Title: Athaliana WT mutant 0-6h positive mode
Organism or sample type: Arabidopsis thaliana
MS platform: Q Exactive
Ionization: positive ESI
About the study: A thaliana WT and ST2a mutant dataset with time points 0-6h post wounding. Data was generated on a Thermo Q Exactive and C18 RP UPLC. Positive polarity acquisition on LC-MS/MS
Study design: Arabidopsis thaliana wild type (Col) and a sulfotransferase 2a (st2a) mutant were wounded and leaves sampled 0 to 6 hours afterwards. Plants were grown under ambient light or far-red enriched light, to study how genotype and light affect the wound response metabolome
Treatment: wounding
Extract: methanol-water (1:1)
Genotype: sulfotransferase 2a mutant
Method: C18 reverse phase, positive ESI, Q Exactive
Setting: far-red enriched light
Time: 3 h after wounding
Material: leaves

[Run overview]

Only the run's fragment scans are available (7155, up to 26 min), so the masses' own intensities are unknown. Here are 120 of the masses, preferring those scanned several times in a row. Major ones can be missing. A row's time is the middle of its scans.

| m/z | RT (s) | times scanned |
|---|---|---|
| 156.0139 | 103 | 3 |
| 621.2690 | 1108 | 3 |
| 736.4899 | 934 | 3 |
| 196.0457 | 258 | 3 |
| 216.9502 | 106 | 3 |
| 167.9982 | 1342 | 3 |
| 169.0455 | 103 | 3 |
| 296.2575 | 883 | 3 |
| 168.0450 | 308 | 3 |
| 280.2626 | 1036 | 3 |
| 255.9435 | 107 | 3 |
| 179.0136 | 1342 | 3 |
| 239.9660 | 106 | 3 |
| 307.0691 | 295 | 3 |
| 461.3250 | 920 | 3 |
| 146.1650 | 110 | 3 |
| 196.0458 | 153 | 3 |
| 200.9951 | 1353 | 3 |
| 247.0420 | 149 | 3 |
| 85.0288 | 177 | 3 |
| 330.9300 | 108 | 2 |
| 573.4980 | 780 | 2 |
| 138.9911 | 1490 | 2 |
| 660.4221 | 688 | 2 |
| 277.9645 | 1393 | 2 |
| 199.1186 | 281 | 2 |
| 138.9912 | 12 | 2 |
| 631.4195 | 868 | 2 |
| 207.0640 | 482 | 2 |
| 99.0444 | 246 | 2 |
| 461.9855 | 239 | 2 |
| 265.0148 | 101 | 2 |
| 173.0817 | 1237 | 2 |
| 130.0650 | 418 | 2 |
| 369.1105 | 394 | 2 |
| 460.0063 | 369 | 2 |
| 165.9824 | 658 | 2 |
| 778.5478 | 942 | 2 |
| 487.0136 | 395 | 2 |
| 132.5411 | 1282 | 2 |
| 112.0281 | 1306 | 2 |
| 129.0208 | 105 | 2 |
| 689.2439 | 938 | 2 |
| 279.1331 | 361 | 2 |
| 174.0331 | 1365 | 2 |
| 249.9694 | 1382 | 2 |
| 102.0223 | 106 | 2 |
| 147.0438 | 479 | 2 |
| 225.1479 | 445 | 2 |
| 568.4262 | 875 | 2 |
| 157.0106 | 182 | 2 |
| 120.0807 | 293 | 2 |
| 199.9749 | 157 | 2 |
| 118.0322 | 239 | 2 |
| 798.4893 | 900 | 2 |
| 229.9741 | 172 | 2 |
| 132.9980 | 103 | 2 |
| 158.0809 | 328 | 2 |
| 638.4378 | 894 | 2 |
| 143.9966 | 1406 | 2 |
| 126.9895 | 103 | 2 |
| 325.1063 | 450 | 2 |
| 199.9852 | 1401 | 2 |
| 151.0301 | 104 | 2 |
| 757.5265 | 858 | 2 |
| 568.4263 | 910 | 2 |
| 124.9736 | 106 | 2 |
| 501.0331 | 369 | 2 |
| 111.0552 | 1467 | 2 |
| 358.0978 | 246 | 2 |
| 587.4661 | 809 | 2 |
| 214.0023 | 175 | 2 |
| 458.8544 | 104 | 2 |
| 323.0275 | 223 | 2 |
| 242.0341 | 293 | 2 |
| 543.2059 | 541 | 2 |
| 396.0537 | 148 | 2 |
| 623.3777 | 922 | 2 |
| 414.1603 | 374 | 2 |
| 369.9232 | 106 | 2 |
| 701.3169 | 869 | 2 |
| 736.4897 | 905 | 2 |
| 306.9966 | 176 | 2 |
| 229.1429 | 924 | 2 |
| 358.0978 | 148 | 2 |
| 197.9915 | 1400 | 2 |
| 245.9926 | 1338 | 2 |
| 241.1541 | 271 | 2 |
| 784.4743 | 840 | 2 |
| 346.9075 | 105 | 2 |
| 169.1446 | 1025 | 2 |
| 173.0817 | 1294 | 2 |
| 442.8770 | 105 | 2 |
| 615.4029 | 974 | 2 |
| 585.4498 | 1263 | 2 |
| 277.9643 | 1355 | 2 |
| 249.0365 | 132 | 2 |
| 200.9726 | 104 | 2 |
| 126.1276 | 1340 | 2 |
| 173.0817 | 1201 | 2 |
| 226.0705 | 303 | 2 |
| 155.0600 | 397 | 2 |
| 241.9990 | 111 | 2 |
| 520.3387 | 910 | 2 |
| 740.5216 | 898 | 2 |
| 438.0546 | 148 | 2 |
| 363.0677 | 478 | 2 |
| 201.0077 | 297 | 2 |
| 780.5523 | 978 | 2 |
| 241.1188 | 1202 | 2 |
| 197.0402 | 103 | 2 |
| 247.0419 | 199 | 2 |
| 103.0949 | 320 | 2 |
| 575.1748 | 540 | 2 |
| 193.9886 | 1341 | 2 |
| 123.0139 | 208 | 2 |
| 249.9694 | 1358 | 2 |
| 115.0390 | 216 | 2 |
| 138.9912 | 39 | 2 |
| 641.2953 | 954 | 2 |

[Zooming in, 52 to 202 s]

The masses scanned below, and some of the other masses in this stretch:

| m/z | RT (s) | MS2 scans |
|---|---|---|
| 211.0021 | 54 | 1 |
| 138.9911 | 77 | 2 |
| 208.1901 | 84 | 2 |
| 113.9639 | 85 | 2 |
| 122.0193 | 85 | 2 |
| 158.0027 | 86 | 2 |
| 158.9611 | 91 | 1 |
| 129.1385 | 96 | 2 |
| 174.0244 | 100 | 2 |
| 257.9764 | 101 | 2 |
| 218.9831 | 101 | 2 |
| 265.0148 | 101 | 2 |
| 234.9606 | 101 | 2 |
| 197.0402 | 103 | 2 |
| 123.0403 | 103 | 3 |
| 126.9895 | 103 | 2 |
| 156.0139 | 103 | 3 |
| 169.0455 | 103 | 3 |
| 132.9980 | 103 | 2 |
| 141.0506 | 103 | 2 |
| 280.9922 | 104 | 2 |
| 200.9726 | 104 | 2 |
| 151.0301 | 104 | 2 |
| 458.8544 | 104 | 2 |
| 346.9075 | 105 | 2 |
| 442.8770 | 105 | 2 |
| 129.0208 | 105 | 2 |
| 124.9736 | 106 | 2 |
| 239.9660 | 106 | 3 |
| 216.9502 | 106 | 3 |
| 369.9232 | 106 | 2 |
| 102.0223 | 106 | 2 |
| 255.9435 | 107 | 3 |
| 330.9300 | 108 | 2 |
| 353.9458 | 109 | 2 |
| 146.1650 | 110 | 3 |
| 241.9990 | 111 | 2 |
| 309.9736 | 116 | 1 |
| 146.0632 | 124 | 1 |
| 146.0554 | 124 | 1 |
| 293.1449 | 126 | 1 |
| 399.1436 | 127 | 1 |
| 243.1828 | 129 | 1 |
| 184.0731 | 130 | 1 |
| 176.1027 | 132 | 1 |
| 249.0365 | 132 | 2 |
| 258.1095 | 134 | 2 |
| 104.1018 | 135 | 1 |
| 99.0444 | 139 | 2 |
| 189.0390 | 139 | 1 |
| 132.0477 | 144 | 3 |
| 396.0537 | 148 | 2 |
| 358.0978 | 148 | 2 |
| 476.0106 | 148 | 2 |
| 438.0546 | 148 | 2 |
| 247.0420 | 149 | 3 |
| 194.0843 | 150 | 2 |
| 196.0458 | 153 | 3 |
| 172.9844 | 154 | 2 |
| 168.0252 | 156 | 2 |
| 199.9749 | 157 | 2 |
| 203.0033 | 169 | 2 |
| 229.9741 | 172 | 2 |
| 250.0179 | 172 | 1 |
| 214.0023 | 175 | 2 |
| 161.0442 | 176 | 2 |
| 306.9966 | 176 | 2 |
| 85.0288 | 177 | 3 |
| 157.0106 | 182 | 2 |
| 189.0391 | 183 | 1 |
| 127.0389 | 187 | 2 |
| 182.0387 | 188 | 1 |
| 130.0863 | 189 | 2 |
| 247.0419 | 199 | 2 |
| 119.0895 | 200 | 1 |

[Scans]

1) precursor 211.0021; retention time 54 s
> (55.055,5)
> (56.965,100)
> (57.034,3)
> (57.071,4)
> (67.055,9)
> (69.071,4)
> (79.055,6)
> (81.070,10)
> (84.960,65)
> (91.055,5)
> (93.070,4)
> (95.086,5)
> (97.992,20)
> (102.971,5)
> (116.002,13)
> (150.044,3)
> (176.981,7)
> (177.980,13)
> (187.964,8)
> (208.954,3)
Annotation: Reads as calcium adduct ion (CaC6H7N2O4+).

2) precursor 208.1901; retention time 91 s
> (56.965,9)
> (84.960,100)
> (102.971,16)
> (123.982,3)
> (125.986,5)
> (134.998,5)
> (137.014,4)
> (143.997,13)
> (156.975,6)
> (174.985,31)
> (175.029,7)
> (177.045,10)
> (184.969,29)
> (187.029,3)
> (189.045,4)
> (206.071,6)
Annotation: Reads as inorganic or metal-containing ion.

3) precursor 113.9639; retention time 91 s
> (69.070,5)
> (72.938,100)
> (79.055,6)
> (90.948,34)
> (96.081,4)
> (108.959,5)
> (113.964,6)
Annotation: Reads as iron adduct ion (FeC2H4NO+).

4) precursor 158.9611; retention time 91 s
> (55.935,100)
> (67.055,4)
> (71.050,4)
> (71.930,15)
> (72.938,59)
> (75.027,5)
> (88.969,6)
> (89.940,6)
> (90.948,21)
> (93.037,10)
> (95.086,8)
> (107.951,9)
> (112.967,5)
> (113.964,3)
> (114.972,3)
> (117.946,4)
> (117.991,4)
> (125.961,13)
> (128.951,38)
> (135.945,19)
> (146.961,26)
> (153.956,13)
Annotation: Reads as inorganic or metal-containing ion.

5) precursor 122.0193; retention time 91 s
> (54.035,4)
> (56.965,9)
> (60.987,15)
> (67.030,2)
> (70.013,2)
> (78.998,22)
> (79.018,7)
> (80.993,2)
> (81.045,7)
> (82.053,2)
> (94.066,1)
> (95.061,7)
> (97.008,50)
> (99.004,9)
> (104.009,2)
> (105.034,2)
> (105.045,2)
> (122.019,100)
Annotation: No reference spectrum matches. Formula: undetermined.

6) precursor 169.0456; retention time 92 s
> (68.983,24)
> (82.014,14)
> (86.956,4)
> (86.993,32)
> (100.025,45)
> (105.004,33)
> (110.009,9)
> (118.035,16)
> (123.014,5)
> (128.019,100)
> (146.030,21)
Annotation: Reads as magnesium adduct ion (MgC5H9N2O3+).

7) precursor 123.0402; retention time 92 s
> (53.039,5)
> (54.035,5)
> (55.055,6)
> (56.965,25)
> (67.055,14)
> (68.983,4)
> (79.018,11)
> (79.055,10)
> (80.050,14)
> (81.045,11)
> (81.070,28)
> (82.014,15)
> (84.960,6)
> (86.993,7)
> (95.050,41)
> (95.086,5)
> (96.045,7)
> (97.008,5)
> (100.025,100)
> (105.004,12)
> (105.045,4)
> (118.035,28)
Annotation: Reads as magnesium adduct ion (MgC4H7N2O+).

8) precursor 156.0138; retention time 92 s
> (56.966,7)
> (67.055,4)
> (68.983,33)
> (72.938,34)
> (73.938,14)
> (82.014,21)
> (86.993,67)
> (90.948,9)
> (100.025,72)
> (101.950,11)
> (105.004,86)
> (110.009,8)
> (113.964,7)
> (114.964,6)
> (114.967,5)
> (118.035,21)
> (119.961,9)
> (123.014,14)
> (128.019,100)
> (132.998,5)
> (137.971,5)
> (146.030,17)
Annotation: Reads as magnesium adduct ion (MgC4H6NO4+). This scan alone may not settle the call.

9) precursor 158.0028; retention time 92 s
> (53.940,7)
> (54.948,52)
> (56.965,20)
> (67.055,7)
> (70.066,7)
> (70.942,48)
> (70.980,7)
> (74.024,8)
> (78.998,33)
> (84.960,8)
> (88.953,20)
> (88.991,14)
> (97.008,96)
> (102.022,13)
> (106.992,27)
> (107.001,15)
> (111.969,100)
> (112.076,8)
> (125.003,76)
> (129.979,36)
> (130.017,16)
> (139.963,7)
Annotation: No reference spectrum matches. Formula: undetermined.

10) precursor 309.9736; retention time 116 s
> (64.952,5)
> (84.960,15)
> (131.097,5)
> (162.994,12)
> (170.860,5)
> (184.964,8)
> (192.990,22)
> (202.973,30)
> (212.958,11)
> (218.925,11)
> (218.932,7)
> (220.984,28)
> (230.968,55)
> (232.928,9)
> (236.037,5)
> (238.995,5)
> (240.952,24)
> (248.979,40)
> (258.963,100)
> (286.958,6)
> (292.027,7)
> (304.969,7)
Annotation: Reads as inorganic or metal-containing ion.

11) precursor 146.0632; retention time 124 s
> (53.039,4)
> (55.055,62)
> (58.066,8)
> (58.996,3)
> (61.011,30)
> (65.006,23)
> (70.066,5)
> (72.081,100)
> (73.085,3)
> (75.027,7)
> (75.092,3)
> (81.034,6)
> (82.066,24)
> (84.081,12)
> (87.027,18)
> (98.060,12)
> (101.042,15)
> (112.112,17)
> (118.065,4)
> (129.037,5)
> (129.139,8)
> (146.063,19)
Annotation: The ion is C6H12NOS+.
Annotated peaks:
  55.055 = C4H7+ loss of C2H5NOS
  58.066 = C3H8N+ loss of C3H4OS
  61.011 = C2H5S+ loss of C4H7NO
  65.006 = CH5OS+ loss of C5H7N
  70.066 = C4H8N+ loss of C2H4OS
  72.081 = C4H10N+ loss of C2H2OS
  75.027 = C3H7S+ loss of C3H5NO
  81.034 = C5H5O+
  82.066 = C5H8N+ loss of CH4OS
  84.081 = C5H10N+ loss of CH2OS
  87.027 = C4H7S+ loss of C2H5NO
  98.060 = C5H8NO+ loss of CH4S
  101.042 = C5H9S+ loss of CH3NO
  129.037 = C6H9OS+ loss of NH3
  146.063 = C6H12NOS+ precursor

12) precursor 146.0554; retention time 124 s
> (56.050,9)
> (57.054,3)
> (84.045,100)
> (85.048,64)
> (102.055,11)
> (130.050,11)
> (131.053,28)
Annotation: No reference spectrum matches. Formula: undetermined. Low-mass fragments fit 102.055 C4H8NO2+.

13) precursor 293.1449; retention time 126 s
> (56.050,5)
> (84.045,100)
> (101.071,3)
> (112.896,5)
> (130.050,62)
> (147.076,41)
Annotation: The ion is C10H21N4O6+. Class: Carboxylic acids and derivatives.
Annotated peaks:
  56.050 = C3H6N+
  84.045 = C4H6NO+
  130.050 = C5H8NO3+
  147.076 = C5H11N2O3+

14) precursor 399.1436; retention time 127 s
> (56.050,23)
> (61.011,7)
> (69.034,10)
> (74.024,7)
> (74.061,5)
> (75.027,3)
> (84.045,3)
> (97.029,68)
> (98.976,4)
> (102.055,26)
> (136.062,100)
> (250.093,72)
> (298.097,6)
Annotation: Level 2: S-adenosyl-L-methionine | C15H22N6O5S | [M+H]+ | C[S+](CCC(N)C(=O)[O-])CC1OC(n2cnc3c(N)ncnc32)C(O)C1O.
Annotated peaks:
  56.050 = C3H6N+
  61.011 = C2H5S+
  69.034 = C4H5O+
  74.024 = C2H4NO2+
  74.061 = C3H8NO+
  84.045 = C4H6NO+
  97.029 = C5H5O2+
  102.055 = C4H8NO2+
  250.093 = C10H12N5O3+ (piece *CC1OC(n2cnc3c(N)ncnc32)C(O)C1O)
  298.097 = C11H16N5O3S+

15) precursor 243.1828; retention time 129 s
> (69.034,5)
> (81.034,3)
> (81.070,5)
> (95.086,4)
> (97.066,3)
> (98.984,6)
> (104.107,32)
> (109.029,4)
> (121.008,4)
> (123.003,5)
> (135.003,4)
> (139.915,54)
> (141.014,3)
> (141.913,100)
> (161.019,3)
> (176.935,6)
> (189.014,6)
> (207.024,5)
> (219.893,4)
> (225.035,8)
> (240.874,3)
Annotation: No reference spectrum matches. Formula: undetermined. Low-mass fragments fit 104.107 C5H14NO+, 81.070 C6H9+. Possible markers: 104.107 (choline).

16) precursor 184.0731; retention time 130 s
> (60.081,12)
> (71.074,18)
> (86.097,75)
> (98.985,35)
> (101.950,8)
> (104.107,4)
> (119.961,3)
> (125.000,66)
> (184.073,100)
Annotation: Putatively Phosphocholine (C5H15NO4P, [M]+): C[N+](C)(C)CCOP(=O)(O)O No standard was run, so an isomer is possible.
Annotated peaks:
  60.081 = C3H10N+ protonated trimethylamine
  86.097 = C5H12N+ loss of H3PO4
  98.985 = H4O4P+ loss of C5H11N
  104.107 = C5H14NO+ choline
  125.000 = C2H6O4P+ loss of C3H9N
  184.073 = C5H15NO4P+ precursor

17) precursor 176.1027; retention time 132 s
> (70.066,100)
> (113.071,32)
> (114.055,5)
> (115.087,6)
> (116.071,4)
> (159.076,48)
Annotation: Citrulline, C6H13N3O3, [M+H]+, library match (level 2). SMILES N=C(O)NCCCC(N)C(=O)O.
Annotated peaks:
  70.066 = C4H8N+
  113.071 = C5H9N2O+ loss of CH5NO2
  114.055 = C5H8NO2+ loss of CH6N2O
  115.087 = C5H11N2O+ loss of CH3NO2
  116.071 = C5H10NO2+ (piece *CCCC(N)C(=O)O)
  159.076 = C6H11N2O3+ loss of NH3

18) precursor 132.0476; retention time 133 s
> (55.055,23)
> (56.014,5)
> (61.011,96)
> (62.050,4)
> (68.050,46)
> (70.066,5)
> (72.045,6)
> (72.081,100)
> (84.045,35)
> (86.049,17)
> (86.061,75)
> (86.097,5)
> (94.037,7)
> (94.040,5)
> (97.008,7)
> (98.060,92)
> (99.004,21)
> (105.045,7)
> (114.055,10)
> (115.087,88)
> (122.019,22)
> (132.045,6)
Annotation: The ion is C5H10NOS+.
Annotated peaks:
  55.055 = C4H7+ loss of CH3NOS
  56.014 = C2H2NO+ loss of C3H8S
  61.011 = C2H5S+ loss of C3H5NO
  68.050 = C4H6N+ loss of CH4OS
  70.066 = C4H8N+ loss of CH2OS
  72.045 = C3H6NO+ loss of C2H4S
  72.081 = C4H10N+ loss of COS
  84.045 = C4H6NO+ loss of CH4S
  86.061 = C4H8NO+ loss of CH2S
  98.060 = C5H8NO+ loss of H2S

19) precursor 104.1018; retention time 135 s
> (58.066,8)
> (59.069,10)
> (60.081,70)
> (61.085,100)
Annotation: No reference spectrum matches. Formula: undetermined.

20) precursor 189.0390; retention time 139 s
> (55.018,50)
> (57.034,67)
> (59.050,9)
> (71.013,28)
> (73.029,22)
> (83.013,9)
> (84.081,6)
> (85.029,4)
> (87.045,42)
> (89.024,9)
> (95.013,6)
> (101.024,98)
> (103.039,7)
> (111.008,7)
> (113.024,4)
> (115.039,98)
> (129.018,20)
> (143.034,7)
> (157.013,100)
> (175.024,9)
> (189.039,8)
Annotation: The ion is C7H9O6+.
Annotated peaks:
  55.018 = C3H3O+
  57.034 = C3H5O+
  59.050 = C3H7O+
  71.013 = C3H3O2+
  73.029 = C3H5O2+
  83.013 = C4H3O2+
  87.045 = C4H7O2+
  89.024 = C3H5O3+
  95.013 = C5H3O2+ loss of C2H6O4
  101.024 = C4H5O3+ loss of C3H4O3
  103.039 = C4H7O3+ loss of C3H2O3
  111.008 = C5H3O3+ loss of C2H6O3
  115.039 = C5H7O3+ loss of C2H2O3
  129.018 = C5H5O4+ loss of C2H4O2
  143.034 = C6H7O4+ loss of CH2O2
  157.013 = C6H5O5+ loss of CH4O
  175.024 = C6H7O6+ loss of CH2
  189.039 = C7H9O6+ precursor

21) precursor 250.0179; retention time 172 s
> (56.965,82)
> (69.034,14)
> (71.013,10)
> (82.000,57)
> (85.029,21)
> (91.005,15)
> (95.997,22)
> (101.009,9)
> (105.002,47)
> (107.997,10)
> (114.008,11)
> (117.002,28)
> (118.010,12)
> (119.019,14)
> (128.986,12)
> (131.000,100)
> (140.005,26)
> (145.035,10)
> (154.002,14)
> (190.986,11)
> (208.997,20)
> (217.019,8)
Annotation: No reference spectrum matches. Formula: undetermined. Low-mass fragments fit 85.029 C4H5O2+, 71.013 C3H3O2+, 69.034 C4H5O+.

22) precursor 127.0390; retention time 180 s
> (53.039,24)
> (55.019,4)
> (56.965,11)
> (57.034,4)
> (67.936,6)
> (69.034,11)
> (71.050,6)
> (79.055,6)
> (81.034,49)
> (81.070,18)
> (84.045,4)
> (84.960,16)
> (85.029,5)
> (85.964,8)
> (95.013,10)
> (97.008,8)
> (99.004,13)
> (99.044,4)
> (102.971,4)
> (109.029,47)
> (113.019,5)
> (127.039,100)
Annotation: The ion is C6H7O3+.
Annotated peaks:
  53.039 = C4H5+ loss of C2H2O3
  55.019 = C3H3O+ loss of C3H4O2
  57.034 = C3H5O+ loss of C3H2O2
  69.034 = C4H5O+ loss of C2H2O2
  71.050 = C4H7O+ loss of C2O2
  81.034 = C5H5O+ loss of CH2O2
  85.029 = C4H5O2+ loss of C2H2O
  95.013 = C5H3O2+ loss of CH4O
  99.044 = C5H7O2+ loss of CO
  109.029 = C6H5O2+ loss of H2O
  127.039 = C6H7O3+ precursor

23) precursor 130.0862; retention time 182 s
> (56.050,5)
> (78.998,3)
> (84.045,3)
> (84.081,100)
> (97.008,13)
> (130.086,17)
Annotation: Ion C6H12NO2+, likely [M+H]+ of C6H11NO2; structure open.
Structure candidates for C6H11NO2 [M+H]+, most likely first:
  Pipecolic acid, O=C(O)C1CCCCN1: 47%
  N-Methyl-L-proline, CN1CCCC1C(=O)O: 4%
  something else: 49%
Annotated peaks:
  56.050 = C3H6N+ loss of C3H6O2
  84.081 = C5H10N+ loss of CH2O2
  130.086 = C6H12NO2+ precursor

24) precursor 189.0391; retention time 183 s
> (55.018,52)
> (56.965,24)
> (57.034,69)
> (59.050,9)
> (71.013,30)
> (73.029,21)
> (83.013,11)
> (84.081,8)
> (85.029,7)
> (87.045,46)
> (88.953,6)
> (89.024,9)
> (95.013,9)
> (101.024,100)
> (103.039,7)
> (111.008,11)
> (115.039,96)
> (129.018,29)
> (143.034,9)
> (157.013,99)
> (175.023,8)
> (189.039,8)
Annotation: The ion is C7H9O6+.
Annotated peaks:
  55.018 = C3H3O+
  57.034 = C3H5O+
  59.050 = C3H7O+
  71.013 = C3H3O2+
  73.029 = C3H5O2+
  83.013 = C4H3O2+
  85.029 = C4H5O2+
  87.045 = C4H7O2+
  89.024 = C3H5O3+
  95.013 = C5H3O2+ loss of C2H6O4
  101.024 = C4H5O3+ loss of C3H4O3
  103.039 = C4H7O3+ loss of C3H2O3
  111.008 = C5H3O3+ loss of C2H6O3
  115.039 = C5H7O3+ loss of C2H2O3
  129.018 = C5H5O4+ loss of C2H4O2
  143.034 = C6H7O4+ loss of CH2O2
  157.013 = C6H5O5+ loss of CH4O
  175.023 = C6H7O6+ loss of CH2
  189.039 = C7H9O6+ precursor

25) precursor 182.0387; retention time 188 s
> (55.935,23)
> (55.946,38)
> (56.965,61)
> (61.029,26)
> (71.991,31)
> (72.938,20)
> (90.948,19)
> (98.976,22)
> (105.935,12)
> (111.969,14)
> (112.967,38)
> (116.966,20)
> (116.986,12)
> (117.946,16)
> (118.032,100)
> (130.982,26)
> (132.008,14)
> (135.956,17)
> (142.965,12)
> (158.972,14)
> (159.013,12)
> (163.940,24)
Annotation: Reads as inorganic or metal-containing ion.

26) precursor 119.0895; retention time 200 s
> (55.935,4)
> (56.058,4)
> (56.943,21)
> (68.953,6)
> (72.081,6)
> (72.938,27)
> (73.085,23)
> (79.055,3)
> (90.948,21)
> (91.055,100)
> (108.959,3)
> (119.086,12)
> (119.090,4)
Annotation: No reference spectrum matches. Formula: undetermined. Neutral losses: CH2O2 to 73.085.

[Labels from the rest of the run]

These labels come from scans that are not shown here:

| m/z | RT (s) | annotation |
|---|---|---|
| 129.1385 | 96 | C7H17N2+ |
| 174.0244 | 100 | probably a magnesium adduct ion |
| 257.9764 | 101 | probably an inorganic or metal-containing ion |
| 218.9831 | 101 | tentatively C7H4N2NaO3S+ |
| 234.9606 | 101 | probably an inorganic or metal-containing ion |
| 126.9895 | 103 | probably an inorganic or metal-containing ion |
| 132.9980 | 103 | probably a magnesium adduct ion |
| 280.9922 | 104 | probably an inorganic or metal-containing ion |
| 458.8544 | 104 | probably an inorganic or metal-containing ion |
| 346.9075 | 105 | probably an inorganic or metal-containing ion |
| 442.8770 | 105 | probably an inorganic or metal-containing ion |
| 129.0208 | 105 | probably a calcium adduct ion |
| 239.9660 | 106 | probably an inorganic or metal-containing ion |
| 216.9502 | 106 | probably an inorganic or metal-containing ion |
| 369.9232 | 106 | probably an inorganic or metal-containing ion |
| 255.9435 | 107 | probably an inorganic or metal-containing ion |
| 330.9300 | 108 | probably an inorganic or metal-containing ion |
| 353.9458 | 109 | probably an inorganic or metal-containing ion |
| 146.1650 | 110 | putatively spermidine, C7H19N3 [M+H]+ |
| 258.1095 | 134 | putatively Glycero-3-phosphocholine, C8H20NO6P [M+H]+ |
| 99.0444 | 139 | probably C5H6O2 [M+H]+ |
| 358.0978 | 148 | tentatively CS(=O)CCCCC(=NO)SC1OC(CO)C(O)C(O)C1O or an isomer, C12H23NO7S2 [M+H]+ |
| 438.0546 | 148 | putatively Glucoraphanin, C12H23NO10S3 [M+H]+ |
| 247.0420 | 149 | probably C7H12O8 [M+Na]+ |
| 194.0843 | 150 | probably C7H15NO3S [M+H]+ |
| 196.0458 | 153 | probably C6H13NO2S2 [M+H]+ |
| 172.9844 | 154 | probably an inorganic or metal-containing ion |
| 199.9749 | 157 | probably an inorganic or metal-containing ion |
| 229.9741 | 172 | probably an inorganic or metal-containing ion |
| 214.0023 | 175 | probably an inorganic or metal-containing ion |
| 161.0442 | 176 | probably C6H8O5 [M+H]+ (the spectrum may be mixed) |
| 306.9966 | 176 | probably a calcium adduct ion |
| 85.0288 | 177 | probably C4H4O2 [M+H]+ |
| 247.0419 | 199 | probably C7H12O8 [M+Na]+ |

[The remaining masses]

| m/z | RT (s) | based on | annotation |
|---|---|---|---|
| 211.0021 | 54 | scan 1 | probably a calcium adduct ion |
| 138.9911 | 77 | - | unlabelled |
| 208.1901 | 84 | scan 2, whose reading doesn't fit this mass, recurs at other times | unlabelled (perhaps background, or a peak's tail) |
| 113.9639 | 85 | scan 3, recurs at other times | probably an iron adduct ion (perhaps background, or a peak's tail) |
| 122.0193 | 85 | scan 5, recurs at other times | unlabelled (perhaps background, or a peak's tail) |
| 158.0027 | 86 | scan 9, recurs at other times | unlabelled (perhaps background, or a peak's tail) |
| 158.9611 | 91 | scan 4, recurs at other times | probably an inorganic or metal-containing ion (perhaps background, or a peak's tail) |
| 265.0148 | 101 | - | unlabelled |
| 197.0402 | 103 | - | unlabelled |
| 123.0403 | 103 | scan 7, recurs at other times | probably a magnesium adduct ion (perhaps background, or a peak's tail) |
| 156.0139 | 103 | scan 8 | probably a magnesium adduct ion |
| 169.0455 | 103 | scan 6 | probably a magnesium adduct ion |
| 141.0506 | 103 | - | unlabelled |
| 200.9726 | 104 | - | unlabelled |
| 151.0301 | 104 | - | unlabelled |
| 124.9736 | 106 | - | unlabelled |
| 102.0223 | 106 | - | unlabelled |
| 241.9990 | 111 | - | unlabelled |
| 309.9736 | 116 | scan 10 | probably an inorganic or metal-containing ion |
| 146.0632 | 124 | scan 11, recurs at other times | C6H12NOS+ (perhaps background, or a peak's tail) |
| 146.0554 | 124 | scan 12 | unlabelled |
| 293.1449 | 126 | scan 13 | C10H21N4O6+ |
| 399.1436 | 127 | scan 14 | putatively S-adenosyl-L-methionine, C15H22N6O5S [M+H]+ |
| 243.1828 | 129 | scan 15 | unlabelled |
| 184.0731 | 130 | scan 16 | putatively Phosphocholine, C5H15NO4P [M]+ |
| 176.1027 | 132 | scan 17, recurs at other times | putatively Citrulline, C6H13N3O3 [M+H]+ (perhaps background, or a peak's tail) |
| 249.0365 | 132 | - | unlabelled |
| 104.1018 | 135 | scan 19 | unlabelled |
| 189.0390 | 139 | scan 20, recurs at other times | C7H9O6+ (perhaps background, or a peak's tail) |
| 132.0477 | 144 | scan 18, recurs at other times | C5H10NOS+ (perhaps background, or a peak's tail) |
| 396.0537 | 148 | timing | probably [M+K]+ of the molecule that gives 358.0978 (tentatively CS(=O)CCCCC(=NO)SC1OC(CO)C(O)C(O)C1O or an isomer) |
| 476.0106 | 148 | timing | probably [M+K]+ of the molecule that gives 438.0546 (putatively Glucoraphanin) |
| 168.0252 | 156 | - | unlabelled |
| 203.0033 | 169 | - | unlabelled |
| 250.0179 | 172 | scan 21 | unlabelled |
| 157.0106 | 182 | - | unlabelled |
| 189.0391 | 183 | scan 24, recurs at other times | C7H9O6+ (perhaps background, or a peak's tail) |
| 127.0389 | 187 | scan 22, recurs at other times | C6H7O3+ (perhaps background, or a peak's tail) |
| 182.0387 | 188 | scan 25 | probably an inorganic or metal-containing ion |
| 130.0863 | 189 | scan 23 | probably C6H11NO2 [M+H]+ |
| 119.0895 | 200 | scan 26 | unlabelled |

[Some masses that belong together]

- At 148 s, 2 masses probably come from one molecule, tentatively CS(=O)CCCCC(=NO)SC1OC(CO)C(O)C(O)C1O or an isomer (C12H23NO7S2): 358.0978 [M+H]+ and 396.0537 [M+K]+.
- At 148 s, 2 masses probably come from one molecule, putatively Glucoraphanin (C12H23NO10S3): 438.0546 [M+H]+ and 476.0106 [M+K]+.